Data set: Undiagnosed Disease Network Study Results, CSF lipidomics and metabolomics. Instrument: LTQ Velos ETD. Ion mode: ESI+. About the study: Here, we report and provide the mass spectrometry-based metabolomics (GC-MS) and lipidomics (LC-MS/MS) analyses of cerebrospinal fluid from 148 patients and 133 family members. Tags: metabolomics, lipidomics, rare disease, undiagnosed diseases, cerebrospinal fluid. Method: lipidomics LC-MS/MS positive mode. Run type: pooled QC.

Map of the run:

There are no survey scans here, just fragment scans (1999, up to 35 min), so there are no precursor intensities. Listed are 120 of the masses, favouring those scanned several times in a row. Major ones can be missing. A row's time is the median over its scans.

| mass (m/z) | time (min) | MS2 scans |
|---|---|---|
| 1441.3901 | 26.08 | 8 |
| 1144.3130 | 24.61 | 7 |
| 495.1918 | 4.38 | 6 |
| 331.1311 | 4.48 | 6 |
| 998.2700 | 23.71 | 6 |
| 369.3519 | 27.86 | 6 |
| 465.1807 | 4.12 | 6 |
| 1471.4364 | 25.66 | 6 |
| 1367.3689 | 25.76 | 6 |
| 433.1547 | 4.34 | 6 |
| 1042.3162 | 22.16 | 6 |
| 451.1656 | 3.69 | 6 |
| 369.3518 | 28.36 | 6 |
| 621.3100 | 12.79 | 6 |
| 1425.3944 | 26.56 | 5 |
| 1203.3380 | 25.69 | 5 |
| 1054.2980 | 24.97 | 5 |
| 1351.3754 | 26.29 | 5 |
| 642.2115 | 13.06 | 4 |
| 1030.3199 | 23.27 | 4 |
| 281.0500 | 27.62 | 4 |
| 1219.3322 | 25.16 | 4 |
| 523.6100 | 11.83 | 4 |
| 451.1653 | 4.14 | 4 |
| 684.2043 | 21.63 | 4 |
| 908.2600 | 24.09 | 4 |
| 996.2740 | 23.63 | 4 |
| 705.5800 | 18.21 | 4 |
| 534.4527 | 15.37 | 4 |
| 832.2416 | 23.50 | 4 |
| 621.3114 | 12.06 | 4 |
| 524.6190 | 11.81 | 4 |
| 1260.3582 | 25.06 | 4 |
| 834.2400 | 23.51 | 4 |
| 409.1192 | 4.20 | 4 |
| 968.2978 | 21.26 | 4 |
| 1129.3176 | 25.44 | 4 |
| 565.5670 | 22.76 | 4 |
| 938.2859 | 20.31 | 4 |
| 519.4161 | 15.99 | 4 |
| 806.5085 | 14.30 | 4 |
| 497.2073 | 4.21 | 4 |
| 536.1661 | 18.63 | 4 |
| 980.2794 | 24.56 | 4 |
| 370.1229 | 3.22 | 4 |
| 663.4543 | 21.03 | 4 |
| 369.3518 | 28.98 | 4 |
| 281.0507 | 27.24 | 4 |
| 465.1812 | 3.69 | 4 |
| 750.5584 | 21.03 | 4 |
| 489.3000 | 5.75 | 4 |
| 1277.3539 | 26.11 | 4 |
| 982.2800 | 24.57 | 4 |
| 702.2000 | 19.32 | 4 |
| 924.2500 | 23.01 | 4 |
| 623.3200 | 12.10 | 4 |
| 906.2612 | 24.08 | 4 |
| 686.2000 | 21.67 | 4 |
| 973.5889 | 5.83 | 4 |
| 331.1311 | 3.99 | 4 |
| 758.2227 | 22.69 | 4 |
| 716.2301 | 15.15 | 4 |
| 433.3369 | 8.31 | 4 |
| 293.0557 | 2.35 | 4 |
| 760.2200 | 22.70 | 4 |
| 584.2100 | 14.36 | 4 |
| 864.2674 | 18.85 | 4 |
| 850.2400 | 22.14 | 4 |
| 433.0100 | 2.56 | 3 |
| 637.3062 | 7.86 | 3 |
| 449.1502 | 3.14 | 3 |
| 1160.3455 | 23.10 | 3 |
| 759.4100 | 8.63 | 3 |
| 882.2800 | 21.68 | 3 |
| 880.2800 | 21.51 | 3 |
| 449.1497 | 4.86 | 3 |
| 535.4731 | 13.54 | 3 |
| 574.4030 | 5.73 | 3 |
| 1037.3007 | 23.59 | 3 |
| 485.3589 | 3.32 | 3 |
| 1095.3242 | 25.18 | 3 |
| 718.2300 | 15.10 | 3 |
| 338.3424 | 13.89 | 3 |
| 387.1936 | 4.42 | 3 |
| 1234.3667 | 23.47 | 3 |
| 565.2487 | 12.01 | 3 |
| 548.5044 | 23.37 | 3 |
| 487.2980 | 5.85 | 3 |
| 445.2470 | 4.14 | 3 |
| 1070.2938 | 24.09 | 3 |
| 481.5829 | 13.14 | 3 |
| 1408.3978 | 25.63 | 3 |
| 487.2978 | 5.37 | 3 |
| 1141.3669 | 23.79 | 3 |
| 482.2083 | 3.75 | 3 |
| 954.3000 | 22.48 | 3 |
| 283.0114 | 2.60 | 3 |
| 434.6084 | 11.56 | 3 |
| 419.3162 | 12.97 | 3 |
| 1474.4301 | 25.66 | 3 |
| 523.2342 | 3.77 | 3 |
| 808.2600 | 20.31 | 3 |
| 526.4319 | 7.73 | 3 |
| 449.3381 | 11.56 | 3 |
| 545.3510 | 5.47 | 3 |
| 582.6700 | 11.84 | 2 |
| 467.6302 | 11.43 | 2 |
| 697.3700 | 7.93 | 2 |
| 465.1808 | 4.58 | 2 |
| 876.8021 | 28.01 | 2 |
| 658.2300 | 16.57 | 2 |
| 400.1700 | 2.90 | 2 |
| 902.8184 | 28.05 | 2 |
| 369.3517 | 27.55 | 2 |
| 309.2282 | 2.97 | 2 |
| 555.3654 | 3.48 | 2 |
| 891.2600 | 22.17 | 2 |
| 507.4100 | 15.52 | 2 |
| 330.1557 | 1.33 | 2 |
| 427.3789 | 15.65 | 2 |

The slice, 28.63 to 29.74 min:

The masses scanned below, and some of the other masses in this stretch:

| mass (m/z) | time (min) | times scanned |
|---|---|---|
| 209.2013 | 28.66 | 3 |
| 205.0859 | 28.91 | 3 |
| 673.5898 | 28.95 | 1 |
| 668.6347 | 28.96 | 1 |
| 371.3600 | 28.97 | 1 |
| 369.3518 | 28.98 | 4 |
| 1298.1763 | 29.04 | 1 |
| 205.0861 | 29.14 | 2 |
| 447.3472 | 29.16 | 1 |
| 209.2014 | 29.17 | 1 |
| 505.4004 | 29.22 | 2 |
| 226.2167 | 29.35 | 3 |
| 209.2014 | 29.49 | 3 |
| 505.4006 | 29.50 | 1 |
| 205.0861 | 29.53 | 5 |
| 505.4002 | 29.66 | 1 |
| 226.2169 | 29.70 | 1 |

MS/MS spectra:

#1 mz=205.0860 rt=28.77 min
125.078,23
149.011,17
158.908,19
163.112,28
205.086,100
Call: Ion formula probably C12H13O3+.

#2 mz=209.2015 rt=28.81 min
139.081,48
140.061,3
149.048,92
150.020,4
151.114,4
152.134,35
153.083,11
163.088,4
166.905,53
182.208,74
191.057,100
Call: Composition C13H25N2+; not identified further. A better scan would help confirm this. Much of the strong signal is not assigned to this ion.

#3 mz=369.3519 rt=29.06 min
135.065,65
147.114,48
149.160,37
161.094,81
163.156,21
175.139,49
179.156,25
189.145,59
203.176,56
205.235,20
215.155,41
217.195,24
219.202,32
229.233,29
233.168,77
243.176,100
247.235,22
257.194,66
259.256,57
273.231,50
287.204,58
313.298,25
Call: Composition C27H45+; not identified further. A better scan would help confirm this. Much of the strong signal is not assigned to this ion.

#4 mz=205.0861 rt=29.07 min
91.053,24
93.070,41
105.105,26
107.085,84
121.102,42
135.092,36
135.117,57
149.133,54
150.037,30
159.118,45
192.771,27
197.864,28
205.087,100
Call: Ion formula probably C12H13O3+.

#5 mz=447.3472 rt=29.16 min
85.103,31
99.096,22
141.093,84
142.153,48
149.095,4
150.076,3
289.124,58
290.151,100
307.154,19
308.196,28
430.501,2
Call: Likely formula C28H46O4 ([M+H]+, ion C28H47O4+). Much of the strong signal is not assigned to this ion.

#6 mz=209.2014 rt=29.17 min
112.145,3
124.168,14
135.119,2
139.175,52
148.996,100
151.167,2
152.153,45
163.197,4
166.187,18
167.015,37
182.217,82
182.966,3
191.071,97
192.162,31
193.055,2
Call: Composition C13H25N2+; not identified further. A better scan would help confirm this. Much of the strong signal is not assigned to this ion.

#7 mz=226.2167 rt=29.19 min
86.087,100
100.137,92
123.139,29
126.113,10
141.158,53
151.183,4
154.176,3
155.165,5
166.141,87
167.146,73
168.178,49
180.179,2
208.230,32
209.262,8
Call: Ion formula probably C14H28NO+. A better scan would help confirm this. Much of the strong signal is not assigned to this ion.

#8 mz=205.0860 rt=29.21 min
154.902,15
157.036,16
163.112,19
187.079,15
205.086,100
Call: Ion formula probably C12H13O3+.

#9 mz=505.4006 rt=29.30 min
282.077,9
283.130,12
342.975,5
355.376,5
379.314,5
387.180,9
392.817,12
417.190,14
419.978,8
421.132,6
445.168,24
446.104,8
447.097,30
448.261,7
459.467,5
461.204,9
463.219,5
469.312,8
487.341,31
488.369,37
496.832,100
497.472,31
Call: Ion formula probably C30H53N2O4+. A better scan would help confirm this. Much of the strong signal is not assigned to this ion.

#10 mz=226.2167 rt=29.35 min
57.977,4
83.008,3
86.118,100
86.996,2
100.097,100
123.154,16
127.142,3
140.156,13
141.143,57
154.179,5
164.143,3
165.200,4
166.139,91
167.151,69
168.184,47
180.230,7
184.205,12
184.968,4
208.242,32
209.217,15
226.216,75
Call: Ion formula probably C14H28NO+. A better scan would help confirm this. Much of the strong signal is not assigned to this ion.

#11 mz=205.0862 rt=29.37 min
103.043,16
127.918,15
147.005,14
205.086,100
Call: Ion formula probably C12H13O3+.

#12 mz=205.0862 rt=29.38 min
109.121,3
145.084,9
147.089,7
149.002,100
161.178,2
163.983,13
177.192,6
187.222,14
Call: Ion formula probably C12H13O3+. A better scan would help confirm this. Much of the strong signal is not assigned to this ion.

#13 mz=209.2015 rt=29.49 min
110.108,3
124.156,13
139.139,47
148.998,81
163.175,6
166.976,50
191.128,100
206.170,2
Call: Composition C13H25N2+; not identified further. A better scan would help confirm this. Much of the strong signal is not assigned to this ion.

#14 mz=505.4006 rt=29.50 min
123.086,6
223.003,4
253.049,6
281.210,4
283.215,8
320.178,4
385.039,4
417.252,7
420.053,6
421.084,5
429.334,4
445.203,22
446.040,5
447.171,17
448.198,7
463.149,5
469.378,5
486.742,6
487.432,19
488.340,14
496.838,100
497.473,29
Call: Ion formula probably C30H53N2O4+. A better scan would help confirm this. Much of the strong signal is not assigned to this ion.

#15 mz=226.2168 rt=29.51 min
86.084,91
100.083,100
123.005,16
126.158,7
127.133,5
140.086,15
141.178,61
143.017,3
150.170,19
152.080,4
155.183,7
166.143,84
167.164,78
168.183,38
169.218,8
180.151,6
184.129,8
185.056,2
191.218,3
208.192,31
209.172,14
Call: Ion formula probably C14H28NO+. A better scan would help confirm this. Much of the strong signal is not assigned to this ion.

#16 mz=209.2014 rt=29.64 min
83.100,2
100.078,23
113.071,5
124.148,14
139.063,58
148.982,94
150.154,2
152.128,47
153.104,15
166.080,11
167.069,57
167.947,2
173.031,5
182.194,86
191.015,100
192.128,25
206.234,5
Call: Composition C13H25N2+; not identified further. A better scan would help confirm this. Much of the strong signal is not assigned to this ion.

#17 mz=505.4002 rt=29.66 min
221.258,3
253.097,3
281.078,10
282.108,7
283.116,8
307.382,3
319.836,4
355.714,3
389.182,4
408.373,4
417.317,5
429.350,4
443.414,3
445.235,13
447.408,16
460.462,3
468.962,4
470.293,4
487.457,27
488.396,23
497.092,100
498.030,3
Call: Ion formula probably C30H53N2O4+. A better scan would help confirm this. Much of the strong signal is not assigned to this ion.

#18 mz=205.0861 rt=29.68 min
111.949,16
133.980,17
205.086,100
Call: Ion formula probably C12H13O3+. A better scan would help confirm this.

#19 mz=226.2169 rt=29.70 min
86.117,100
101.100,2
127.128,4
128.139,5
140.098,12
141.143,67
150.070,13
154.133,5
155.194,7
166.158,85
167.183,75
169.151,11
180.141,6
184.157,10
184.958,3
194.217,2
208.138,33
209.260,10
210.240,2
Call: Ion formula probably C14H28NO+. A better scan would help confirm this. Much of the strong signal is not assigned to this ion.

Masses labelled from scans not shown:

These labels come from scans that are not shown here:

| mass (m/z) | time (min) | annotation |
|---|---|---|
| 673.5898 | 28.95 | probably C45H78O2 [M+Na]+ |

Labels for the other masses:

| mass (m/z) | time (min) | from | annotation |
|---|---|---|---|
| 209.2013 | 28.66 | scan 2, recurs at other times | probably C13H25N2+ (the spectrum may be mixed) (perhaps background, or a peak's tail) |
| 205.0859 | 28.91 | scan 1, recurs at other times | tentatively C12H13O3+ (perhaps background, or a peak's tail) |
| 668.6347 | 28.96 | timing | probably [M+NH4]+ of the molecule that gives 673.5898 (C45H78O2) |
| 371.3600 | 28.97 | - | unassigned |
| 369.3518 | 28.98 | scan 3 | probably C27H45+ (the spectrum may be mixed) |
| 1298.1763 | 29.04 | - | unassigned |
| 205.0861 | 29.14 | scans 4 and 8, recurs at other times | tentatively C12H13O3+ (perhaps background, or a peak's tail) |
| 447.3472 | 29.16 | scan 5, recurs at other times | probably C28H46O4 [M+H]+ (the spectrum may be mixed) (perhaps background, or a peak's tail) |
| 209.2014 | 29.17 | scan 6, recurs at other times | probably C13H25N2+ (the spectrum may be mixed) (perhaps background, or a peak's tail) |
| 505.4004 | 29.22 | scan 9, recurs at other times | tentatively C30H53N2O4+ (the spectrum may be mixed) (perhaps background, or a peak's tail) |
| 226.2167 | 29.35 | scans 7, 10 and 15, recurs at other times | tentatively C14H28NO+ (the spectrum may be mixed) (perhaps background, or a peak's tail) |
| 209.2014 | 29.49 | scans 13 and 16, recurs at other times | probably C13H25N2+ (the spectrum may be mixed) (perhaps background, or a peak's tail) |
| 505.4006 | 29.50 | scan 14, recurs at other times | tentatively C30H53N2O4+ (the spectrum may be mixed) (perhaps background, or a peak's tail) |
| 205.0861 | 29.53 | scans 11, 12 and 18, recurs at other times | tentatively C12H13O3+ (perhaps background, or a peak's tail) |
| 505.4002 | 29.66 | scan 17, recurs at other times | tentatively C30H53N2O4+ (the spectrum may be mixed) (perhaps background, or a peak's tail) |
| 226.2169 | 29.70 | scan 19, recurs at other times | tentatively C14H28NO+ (the spectrum may be mixed) (perhaps background, or a peak's tail) |

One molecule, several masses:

- At 28.95 min, 2 masses probably come from one molecule, C45H78O2: 673.5898 [M+Na]+ and 668.6347 [M+NH4]+.